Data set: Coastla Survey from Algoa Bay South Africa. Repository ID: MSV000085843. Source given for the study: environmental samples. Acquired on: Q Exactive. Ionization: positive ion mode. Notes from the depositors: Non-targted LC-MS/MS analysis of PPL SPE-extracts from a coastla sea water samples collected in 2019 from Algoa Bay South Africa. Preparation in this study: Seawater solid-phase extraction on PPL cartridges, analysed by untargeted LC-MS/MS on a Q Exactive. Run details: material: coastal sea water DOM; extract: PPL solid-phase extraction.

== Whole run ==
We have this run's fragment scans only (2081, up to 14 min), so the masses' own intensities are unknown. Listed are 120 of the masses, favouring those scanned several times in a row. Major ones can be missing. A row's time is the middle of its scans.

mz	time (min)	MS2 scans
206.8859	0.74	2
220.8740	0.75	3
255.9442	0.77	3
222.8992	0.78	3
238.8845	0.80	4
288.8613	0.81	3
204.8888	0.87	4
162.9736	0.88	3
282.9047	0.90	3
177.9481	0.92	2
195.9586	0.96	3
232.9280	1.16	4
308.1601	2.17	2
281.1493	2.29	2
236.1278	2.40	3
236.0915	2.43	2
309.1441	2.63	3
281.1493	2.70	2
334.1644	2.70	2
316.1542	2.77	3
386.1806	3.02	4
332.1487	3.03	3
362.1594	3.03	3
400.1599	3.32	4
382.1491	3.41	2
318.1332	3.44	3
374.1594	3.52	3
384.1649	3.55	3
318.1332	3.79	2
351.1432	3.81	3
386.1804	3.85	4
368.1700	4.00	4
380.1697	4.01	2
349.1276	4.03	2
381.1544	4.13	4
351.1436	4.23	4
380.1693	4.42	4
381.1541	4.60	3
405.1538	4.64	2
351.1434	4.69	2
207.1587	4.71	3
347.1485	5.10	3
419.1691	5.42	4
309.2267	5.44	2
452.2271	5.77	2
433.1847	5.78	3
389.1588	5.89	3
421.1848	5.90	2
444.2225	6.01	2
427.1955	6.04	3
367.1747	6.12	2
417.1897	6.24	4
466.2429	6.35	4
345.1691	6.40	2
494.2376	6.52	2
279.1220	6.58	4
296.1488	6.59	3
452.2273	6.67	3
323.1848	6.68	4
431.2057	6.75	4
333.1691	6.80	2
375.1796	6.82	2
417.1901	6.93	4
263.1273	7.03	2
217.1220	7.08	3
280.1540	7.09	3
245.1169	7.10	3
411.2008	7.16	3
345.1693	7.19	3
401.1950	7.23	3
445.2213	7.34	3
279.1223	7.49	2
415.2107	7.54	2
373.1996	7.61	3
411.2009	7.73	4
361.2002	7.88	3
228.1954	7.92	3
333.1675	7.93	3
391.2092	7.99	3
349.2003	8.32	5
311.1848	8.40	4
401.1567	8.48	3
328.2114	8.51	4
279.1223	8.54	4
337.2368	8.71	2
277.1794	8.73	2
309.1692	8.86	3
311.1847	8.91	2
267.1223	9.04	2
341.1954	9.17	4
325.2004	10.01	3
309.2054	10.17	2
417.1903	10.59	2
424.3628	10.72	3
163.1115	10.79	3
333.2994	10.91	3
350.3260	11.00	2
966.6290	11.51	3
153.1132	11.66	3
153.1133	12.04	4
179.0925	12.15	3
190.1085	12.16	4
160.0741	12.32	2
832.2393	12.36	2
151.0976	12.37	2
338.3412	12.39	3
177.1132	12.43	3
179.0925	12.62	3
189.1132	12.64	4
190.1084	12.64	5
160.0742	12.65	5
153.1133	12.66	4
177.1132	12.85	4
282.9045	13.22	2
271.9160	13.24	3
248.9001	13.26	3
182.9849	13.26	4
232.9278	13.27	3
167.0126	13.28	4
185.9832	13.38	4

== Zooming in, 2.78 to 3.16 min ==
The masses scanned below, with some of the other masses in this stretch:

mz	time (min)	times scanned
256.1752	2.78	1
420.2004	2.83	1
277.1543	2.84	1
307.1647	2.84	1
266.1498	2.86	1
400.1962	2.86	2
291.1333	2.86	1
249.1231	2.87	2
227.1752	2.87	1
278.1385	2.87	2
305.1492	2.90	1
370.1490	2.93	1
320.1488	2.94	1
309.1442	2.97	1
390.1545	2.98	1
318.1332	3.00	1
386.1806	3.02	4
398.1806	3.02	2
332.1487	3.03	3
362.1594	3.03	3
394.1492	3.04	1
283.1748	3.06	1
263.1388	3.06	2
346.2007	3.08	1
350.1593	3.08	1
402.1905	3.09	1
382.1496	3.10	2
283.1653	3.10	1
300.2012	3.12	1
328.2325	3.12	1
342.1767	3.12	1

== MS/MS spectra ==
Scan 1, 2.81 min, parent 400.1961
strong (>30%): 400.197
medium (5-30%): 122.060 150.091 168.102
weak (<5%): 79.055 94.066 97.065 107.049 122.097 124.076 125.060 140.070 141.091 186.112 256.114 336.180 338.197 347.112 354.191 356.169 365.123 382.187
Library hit: Onetine; C19H29NO8; [M+H]+; C1(C)(O)C(=O)OCC2=CCN(C)CCC(OC(=O)C(O)(C(C)O)CC1C)C2=O.
Peaks: 79.055 = C6H7+ | 94.066 = C6H8N+ | 97.065 = C6H9O+ | 107.049 = C7H7O+ | 122.060 = C7H8NO+ | 122.097 = C8H12N+ | 124.076 = C7H10NO+ | 125.060 = C7H9O2+ | 140.070 = C7H10NO2+ | 141.091 = C8H13O2+ | 150.091 = C9H12NO+ | 168.102 = C9H14NO2+ | 186.112 = C9H16NO3+ | 336.180 = C18H26NO5+ (CH2O2 + H2O lost) | 338.197 = C18H28NO5+ (CH2O3 lost) | 354.191 = C18H28NO6+ (CH2O2 lost) | 382.187 = C19H28NO7+ (H2O lost) | 400.197 = C19H30NO8+ (precursor)

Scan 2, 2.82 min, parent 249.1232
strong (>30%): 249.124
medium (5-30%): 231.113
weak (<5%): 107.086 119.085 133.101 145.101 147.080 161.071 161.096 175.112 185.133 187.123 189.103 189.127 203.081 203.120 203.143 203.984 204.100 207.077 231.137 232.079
Composition C13H17N2O3+; not identified further. Estimated probability 0.92.
Peaks: 107.086 = C8H11+ (C5H6N2O3 lost) | 119.085 = C9H11+ (C4H6N2O3 lost) | 133.101 = C10H13+ (C3H4N2O3 lost) | 145.101 = C11H13+ (C2H4N2O3 lost) | 147.080 = C10H11O+ (C3H6N2O2 lost) | 161.071 = C9H9N2O+ (C4H8O2 lost) | 161.096 = C11H13O+ (C2H4N2O2 lost) | 175.112 = C12H15O+ (CH2N2O2 lost) | 187.123 = C12H15N2+ (CH2O3 lost) | 189.103 = C11H13N2O+ (C2H4O2 lost) | 203.081 = C11H11N2O2+ (C2H6O lost) | 207.077 = C10H11N2O3+ (C3H6 lost) | 231.113 = C13H15N2O2+ (H2O lost) | 249.124 = C13H17N2O3+ (precursor)

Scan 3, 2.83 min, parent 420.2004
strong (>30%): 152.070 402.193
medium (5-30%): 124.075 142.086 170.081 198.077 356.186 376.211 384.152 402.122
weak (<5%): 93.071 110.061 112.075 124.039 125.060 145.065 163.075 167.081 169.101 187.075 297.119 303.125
Precursor loses CO2 to 376.211. Fragments with one fitting formula: 142.086 C7H12NO2+, 124.075 C7H10NO+.

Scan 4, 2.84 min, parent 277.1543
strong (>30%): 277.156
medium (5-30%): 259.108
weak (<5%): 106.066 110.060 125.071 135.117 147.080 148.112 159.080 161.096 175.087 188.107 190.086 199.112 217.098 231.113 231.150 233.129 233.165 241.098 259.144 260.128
Likely formula C15H20N2O3 ([M+H]+, ion C15H21N2O3+). Estimated probability 0.74.
Peaks: 106.066 = C7H8N+ (C8H13NO3 lost) | 110.060 = C6H8NO+ (C9H13NO2 lost) | 125.071 = C6H9N2O+ (C9H12O2 lost) | 135.117 = C10H15+ (C5H6N2O3 lost) | 147.080 = C10H11O+ (C5H10N2O2 lost) | 148.112 = C10H14N+ (C5H7NO3 lost) | 159.080 = C11H11O+ (C4H10N2O2 lost) | 161.096 = C11H13O+ (C4H8N2O2 lost) | 175.087 = C10H11N2O+ (C5H10O2 lost) | 188.107 = C12H14NO+ (C3H7NO2 lost) | 190.086 = C11H12NO2+ (C4H9NO lost) | 199.112 = C14H15O+ (CH6N2O2 lost) | 217.098 = C12H13N2O2+ (C3H8O lost) | 231.113 = C13H15N2O2+ (C2H6O lost) | 231.150 = C14H19N2O+ (CH2O2 lost) | 233.129 = C13H17N2O2+ (C2H4O lost) | 233.165 = C14H21N2O+ (CO2 lost) | 259.144 = C15H19N2O2+ (H2O lost) | 260.128 = C15H18NO3+ (NH3 lost) | 277.156 = C15H21N2O3+ (precursor)

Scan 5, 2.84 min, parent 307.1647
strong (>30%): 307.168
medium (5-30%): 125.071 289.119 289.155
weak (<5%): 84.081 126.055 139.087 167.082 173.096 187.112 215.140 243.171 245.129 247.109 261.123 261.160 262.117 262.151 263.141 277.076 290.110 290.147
Tentative composition C16H23N2O4+. Estimated probability 0.60.
Peaks: 84.081 = C5H10N+ | 125.071 = C6H9N2O+ (C10H14O3 lost) | 126.055 = C6H8NO2+ (C10H15NO2 lost) | 139.087 = C7H11N2O+ (C9H12O3 lost) | 167.082 = C8H11N2O2+ (C8H12O2 lost) | 173.096 = C12H13O+ (C4H10N2O3 lost) | 187.112 = C13H15O+ (C3H8N2O3 lost) | 215.140 = C10H19N2O3+ (C6H4O lost) | 245.129 = C14H17N2O2+ (C2H6O2 lost) | 247.109 = C13H15N2O3+ (C3H8O lost) | 261.123 = C14H17N2O3+ (C2H6O lost) | 261.160 = C15H21N2O2+ (CH2O2 lost) | 263.141 = C14H19N2O3+ (C2H4O lost) | 289.155 = C16H21N2O3+ (H2O lost) | 307.168 = C16H23N2O4+ (precursor)

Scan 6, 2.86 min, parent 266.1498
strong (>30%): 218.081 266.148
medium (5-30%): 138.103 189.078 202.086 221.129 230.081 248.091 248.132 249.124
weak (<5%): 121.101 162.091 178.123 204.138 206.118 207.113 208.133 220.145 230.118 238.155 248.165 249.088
Precursor loses NH3 to 249.124, CH3NO to 221.129. Fragments with one fitting formula: 162.091 C10H12NO+, 138.103 C7H12N3+, 121.101 C9H13+.

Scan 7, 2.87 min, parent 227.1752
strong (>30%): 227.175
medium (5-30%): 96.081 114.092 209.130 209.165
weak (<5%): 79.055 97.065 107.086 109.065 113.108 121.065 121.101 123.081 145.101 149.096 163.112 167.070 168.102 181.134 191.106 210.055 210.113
Composition C12H23N2O2+; not identified further. Estimated probability 1.00.
Peaks: 79.055 = C6H7+ (C6H16N2O2 lost) | 96.081 = C6H10N+ (C6H13NO2 lost) | 97.065 = C6H9O+ (C6H14N2O lost) | 107.086 = C8H11+ (C4H12N2O2 lost) | 109.065 = C7H9O+ (C5H14N2O lost) | 113.108 = C6H13N2+ (C6H10O2 lost) | 114.092 = C6H12NO+ (C6H11NO lost) | 121.065 = C8H9O+ | 121.101 = C9H13+ (C3H10N2O2 lost) | 123.081 = C8H11O+ (C4H12N2O lost) | 145.101 = C11H13+ | 149.096 = C10H13O+ | 163.112 = C11H15O+ | 168.102 = C9H14NO2+ (C3H9N lost) | 181.134 = C10H17N2O+ (C2H6O lost) | 209.165 = C12H21N2O+ (H2O lost) | 227.175 = C12H23N2O2+ (precursor)

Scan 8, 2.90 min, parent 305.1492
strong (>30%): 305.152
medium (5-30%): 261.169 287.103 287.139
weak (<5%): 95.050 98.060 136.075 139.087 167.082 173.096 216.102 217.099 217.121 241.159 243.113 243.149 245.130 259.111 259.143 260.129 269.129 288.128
Likely formula C16H20N2O4 ([M+H]+, ion C16H21N2O4+). Estimated probability 0.77.
Peaks: 95.050 = C6H7O+ | 98.060 = C5H8NO+ | 136.075 = C8H10NO+ (C8H11NO3 lost) | 139.087 = C7H11N2O+ (C9H10O3 lost) | 167.082 = C8H11N2O2+ (C8H10O2 lost) | 173.096 = C12H13O+ (C4H8N2O3 lost) | 216.102 = C13H14NO2+ (C3H7NO2 lost) | 217.099 = C12H13N2O2+ (C4H8O2 lost) | 243.113 = C14H15N2O2+ (C2H6O2 lost) | 243.149 = C15H19N2O+ (CH2O3 lost) | 245.130 = C14H17N2O2+ (C2H4O2 lost) | 260.129 = C15H18NO3+ (CH3NO lost) | 269.129 = C16H17N2O2+ (2 H2O lost) | 287.139 = C16H19N2O3+ (H2O lost) | 305.152 = C16H21N2O4+ (precursor)

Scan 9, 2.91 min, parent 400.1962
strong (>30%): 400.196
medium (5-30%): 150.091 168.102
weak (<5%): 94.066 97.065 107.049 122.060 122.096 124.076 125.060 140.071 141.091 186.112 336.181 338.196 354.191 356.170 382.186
Neutral formula C19H29NO8 ([M+H]+); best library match Onetine, SMILES CC1CC(O)(C(C)O)C(=O)OC2CCN(C)CC=C(COC(=O)C1(C)O)C2=O.
Peaks: 94.066 = C6H8N+ | 97.065 = C6H9O+ | 107.049 = C7H7O+ | 122.060 = C7H8NO+ | 122.096 = C8H12N+ | 124.076 = C7H10NO+ | 125.060 = C7H9O2+ | 140.071 = C7H10NO2+ | 141.091 = C8H13O2+ | 150.091 = C9H12NO+ | 168.102 = C9H14NO2+ | 186.112 = C9H16NO3+ | 336.181 = C18H26NO5+ (CH2O2 + H2O lost) | 338.196 = C18H28NO5+ (CH2O3 lost) | 354.191 = C18H28NO6+ (CH2O2 lost) | 382.186 = C19H28NO7+ (H2O lost) | 400.196 = C19H30NO8+ (precursor)

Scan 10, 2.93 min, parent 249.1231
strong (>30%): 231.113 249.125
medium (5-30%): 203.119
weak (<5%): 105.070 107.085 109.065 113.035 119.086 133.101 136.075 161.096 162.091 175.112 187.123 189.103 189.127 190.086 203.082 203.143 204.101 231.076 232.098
Composition C13H17N2O3+; not identified further. Estimated probability 1.00.
Peaks: 161.096 = C11H13O+ (C2H4N2O2 lost) | 187.123 = C12H15N2+ (CH2O3 lost) | 189.103 = C11H13N2O+ (C2H4O2 lost) | 231.113 = C13H15N2O2+ (H2O lost) | 249.125 = C13H17N2O3+ (precursor)
Possible structures for C13H16N2O3 [M+H]+ (probability): CC1=C(N2CC2)C(=O)C(CCO)=C(N2CC2)C1=O: 0.07 | Cc1c(CO)c2c(n1C)C(=O)C=C(N(C)C)C2=O: 0.07 | other: 0.86

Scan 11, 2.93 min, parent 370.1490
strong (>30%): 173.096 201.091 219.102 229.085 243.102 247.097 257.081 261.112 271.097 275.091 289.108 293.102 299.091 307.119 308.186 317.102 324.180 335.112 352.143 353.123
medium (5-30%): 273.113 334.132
Likely formula C17H20O8 ([M+NH4]+, ion C17H24NO8+). Estimated probability 0.96.
Peaks: 173.096 = C12H13O+ (C5H11NO7 lost) | 201.091 = C13H13O2+ (C4H11NO6 lost) | 219.102 = C13H15O3+ (C4H9NO5 lost) | 229.085 = C14H13O3+ | 243.102 = C15H15O3+ | 247.097 = C14H15O4+ (C3H9NO4 lost) | 257.081 = C15H13O4+ | 261.112 = C15H17O4+ (C2H7NO4 lost) | 271.097 = C16H15O4+ | 273.113 = C16H17O4+ | 275.091 = C15H15O5+ | 289.108 = C16H17O5+ | 293.102 = C15H17O6+ (C2H7NO2 lost) | 299.091 = C17H15O5+ | 307.119 = C16H19O6+ (CH5NO2 lost) | 317.102 = C17H17O6+ (2 H2O + NH3 lost) | 335.112 = C17H19O7+ (H2O + NH3 lost)

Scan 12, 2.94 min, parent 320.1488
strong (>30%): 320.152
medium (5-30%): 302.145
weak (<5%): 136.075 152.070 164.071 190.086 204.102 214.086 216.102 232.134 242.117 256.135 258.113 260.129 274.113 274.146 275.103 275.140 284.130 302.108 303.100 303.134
Precursor loses 2 H2O to 284.130, C2H4O2 to 260.129, CH2O2 + H2O to 256.135.

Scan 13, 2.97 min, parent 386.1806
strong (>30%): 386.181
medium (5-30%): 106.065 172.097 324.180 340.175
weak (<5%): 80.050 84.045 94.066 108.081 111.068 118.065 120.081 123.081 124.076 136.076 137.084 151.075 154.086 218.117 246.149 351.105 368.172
Likely formula C18H27NO8 ([M+H]+, ion C18H28NO8+). Estimated probability 0.99.
Peaks: 80.050 = C5H6N+ | 84.045 = C4H6NO+ | 94.066 = C6H8N+ | 106.065 = C7H8N+ | 108.081 = C7H10N+ | 118.065 = C8H8N+ | 120.081 = C8H10N+ | 123.081 = C8H11O+ | 124.076 = C7H10NO+ | 136.076 = C8H10NO+ | 137.084 = C8H11NO+• | 151.075 = C9H11O2+ | 154.086 = C8H12NO2+ | 172.097 = C8H14NO3+ | 218.117 = C13H16NO2+ (C5H12O6 lost) | 246.149 = C15H20NO2+ (C3H8O6 lost) | 324.180 = C17H26NO5+ (CH2O3 lost) | 340.175 = C17H26NO6+ (CH2O2 lost) | 368.172 = C18H26NO7+ (H2O lost) | 386.181 = C18H28NO8+ (precursor)

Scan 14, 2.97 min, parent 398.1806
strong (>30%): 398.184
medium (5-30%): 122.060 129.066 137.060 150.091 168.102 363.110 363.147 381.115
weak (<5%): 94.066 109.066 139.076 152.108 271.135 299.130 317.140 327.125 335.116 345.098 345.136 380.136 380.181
Composition C19H28NO8+; not identified further. This scan alone may not settle the call. Estimated probability 0.93.
Peaks: 109.066 = C7H9O+ | 137.060 = C8H9O2+ | 139.076 = C8H11O2+ | 150.091 = C9H12NO+ | 152.108 = C9H14NO+ | 168.102 = C9H14NO2+ | 398.184 = C19H28NO8+ (precursor)

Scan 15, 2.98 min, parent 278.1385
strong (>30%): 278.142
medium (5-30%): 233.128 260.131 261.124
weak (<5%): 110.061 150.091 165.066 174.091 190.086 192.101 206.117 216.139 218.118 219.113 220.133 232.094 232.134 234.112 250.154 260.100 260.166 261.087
Precursor loses CH2O2 to 232.134, C2H4O2 to 218.118. Fragments with one fitting formula: 174.091 C11H12NO+, 150.091 C9H12NO+, 110.061 C6H8NO+.

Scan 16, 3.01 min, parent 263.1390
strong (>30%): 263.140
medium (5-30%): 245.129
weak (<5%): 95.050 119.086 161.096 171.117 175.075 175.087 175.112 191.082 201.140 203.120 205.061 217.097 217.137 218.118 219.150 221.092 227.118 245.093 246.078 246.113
Tentative composition C14H19N2O3+. Estimated probability 0.86.
Peaks: 95.050 = C6H7O+ (C8H12N2O2 lost) | 119.086 = C9H11+ (C5H8N2O3 lost) | 161.096 = C11H13O+ (C3H6N2O2 lost) | 171.117 = C13H15+ (CH4N2O3 lost) | 175.087 = C10H11N2O+ (C4H8O2 lost) | 175.112 = C12H15O+ (C2H4N2O2 lost) | 191.082 = C10H11N2O2+ (C4H8O lost) | 201.140 = C13H17N2+ (CH2O3 lost) | 205.061 = C10H9N2O3+ (C4H10 lost) | 217.097 = C12H13N2O2+ (C2H6O lost) | 218.118 = C13H16NO2+ (CH3NO lost) | 219.150 = C13H19N2O+ (CO2 lost) | 221.092 = C11H13N2O3+ (C3H6 lost) | 227.118 = C14H15N2O+ (2 H2O lost) | 245.129 = C14H17N2O2+ (H2O lost) | 246.113 = C14H16NO3+ (NH3 lost) | 263.140 = C14H19N2O3+ (precursor)

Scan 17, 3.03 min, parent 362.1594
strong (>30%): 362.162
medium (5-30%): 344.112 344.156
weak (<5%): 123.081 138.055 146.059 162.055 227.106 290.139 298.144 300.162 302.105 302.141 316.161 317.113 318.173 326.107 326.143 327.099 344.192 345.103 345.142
Tentative composition C19H24NO6+.

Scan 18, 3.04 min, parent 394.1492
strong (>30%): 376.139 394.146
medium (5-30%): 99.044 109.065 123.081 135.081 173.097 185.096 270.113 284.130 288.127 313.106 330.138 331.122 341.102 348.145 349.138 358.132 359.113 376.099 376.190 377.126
Precursor loses H2O to 376.139, H2O + NH3 to 359.113, CH2O2 to 348.145. Fragments with one fitting formula: 123.081 C8H11O+, 109.065 C7H9O+, 99.044 C5H7O2+.

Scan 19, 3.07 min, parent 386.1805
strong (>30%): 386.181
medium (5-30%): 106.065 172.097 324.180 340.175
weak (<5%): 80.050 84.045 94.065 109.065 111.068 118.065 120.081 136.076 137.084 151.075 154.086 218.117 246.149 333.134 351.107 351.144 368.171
Likely formula C18H27NO8 ([M+H]+, ion C18H28NO8+). Estimated probability 0.99.
Peaks: 80.050 = C5H6N+ | 84.045 = C4H6NO+ | 94.065 = C6H8N+ | 106.065 = C7H8N+ | 109.065 = C7H9O+ | 118.065 = C8H8N+ | 120.081 = C8H10N+ | 136.076 = C8H10NO+ | 137.084 = C8H11NO+• | 151.075 = C9H11O2+ | 154.086 = C8H12NO2+ | 172.097 = C8H14NO3+ | 218.117 = C13H16NO2+ (C5H12O6 lost) | 246.149 = C15H20NO2+ (C3H8O6 lost) | 324.180 = C17H26NO5+ (CH2O3 lost) | 333.134 = C18H21O6+ (2 H2O + NH3 lost) | 340.175 = C17H26NO6+ (CH2O2 lost) | 351.144 = C18H23O7+ (H2O + NH3 lost) | 368.171 = C18H26NO7+ (H2O lost) | 386.181 = C18H28NO8+ (precursor)

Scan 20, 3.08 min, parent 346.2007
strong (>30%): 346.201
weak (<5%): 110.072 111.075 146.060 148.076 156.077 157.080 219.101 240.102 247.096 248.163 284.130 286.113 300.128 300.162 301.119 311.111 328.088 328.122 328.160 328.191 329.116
Tentative composition C20H28NO4+. This scan alone may not settle the call.

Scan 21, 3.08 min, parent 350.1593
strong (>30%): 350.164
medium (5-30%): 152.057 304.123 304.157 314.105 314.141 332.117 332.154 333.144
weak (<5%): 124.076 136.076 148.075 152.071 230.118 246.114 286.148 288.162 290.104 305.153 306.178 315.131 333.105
Fragments with one fitting formula: 152.071 C8H10NO2+, 136.076 C8H10NO+, 124.076 C7H10NO+. Often a marker: 136.076 (tyrosine immonium); isomers are possible.

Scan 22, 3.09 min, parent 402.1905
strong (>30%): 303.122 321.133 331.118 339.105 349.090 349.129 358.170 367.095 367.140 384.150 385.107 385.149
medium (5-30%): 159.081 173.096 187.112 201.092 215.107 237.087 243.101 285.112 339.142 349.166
No annotation.

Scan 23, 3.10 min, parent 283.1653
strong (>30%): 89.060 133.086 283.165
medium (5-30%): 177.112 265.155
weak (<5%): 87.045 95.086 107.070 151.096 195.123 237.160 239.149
Likely formula C14H22N2O4 ([M+H]+, ion C14H23N2O4+). This scan alone may not settle the call. Estimated probability 0.72.
Peaks: 265.155 = C14H21N2O3+ (H2O lost) | 283.165 = C14H23N2O4+ (precursor)

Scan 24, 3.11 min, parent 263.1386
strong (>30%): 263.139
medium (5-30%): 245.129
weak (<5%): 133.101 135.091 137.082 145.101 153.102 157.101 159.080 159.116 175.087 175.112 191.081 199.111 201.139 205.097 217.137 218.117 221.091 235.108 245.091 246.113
Composition C14H19N2O3+; not identified further. This scan alone may not settle the call. Estimated probability 0.96.
Peaks: 133.101 = C10H13+ (C4H6N2O3 lost) | 145.101 = C11H13+ (C3H6N2O3 lost) | 153.102 = C8H13N2O+ (C6H6O2 lost) | 157.101 = C12H13+ (C2H6N2O3 lost) | 159.080 = C11H11O+ (C3H8N2O2 lost) | 159.116 = C12H15+ (C2H4N2O3 lost) | 175.087 = C10H11N2O+ (C4H8O2 lost) | 175.112 = C12H15O+ (C2H4N2O2 lost) | 191.081 = C10H11N2O2+ (C4H8O lost) | 201.139 = C13H17N2+ (CH2O3 lost) | 205.097 = C11H13N2O2+ (C3H6O lost) | 218.117 = C13H16NO2+ (CH3NO lost) | 235.108 = C12H15N2O3+ (C2H4 lost) | 245.129 = C14H17N2O2+ (H2O lost) | 246.113 = C14H16NO3+ (NH3 lost) | 263.139 = C14H19N2O3+ (precursor)

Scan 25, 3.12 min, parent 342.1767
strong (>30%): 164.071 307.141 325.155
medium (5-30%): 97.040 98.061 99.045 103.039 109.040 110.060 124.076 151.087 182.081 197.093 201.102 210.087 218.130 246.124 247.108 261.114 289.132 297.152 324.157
Precursor loses H2O + NH3 to 307.141. Fragments with one fitting formula: 151.087 C8H11N2O+, 124.076 C7H10NO+, 110.060 C6H8NO+, 109.040 C5H5N2O+, 103.039 C4H7O3+, 99.045 C5H7O2+, 98.061 C5H8NO+, 97.040 C4H5N2O+.

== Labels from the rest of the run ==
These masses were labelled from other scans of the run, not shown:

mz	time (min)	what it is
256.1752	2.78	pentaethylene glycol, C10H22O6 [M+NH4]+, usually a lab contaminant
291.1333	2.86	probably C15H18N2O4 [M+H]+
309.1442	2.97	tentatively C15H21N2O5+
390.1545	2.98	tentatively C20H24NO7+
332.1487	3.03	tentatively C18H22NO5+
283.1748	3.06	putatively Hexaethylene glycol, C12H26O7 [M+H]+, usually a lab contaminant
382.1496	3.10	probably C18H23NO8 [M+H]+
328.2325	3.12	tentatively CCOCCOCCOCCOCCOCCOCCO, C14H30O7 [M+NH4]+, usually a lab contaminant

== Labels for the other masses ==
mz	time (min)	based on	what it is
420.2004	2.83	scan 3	no label
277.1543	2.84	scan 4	probably C15H20N2O3 [M+H]+
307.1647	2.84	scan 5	tentatively C16H23N2O4+
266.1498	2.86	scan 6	no label
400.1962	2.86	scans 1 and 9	putatively Onetine, C19H29NO8 [M+H]+
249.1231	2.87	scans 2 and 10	C13H17N2O3+
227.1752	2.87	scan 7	C12H23N2O2+
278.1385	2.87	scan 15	no label
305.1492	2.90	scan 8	probably C16H20N2O4 [M+H]+
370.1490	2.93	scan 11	probably C17H20O8 [M+NH4]+
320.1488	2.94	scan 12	no label
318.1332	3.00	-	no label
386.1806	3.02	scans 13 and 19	probably C18H27NO8 [M+H]+
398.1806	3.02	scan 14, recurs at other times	probably C19H28NO8+ (perhaps background, or a peak's tail)
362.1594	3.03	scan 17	tentatively C19H24NO6+
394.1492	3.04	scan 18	no label
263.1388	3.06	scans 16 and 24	tentatively C14H19N2O3+
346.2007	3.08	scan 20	tentatively C20H28NO4+
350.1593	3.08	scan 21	no label
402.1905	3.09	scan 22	no label
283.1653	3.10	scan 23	probably C14H22N2O4 [M+H]+
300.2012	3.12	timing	probably [M+NH4]+ of the molecule that gives 283.1748 (putatively Hexaethylene glycol), usually a lab contaminant
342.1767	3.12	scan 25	no label

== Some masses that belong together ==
- At 3.06 min, 2 masses probably come from one molecule, putatively Hexaethylene glycol (C12H26O7), usually a lab contaminant: 283.1748 [M+H]+ and 300.2012 [M+NH4]+.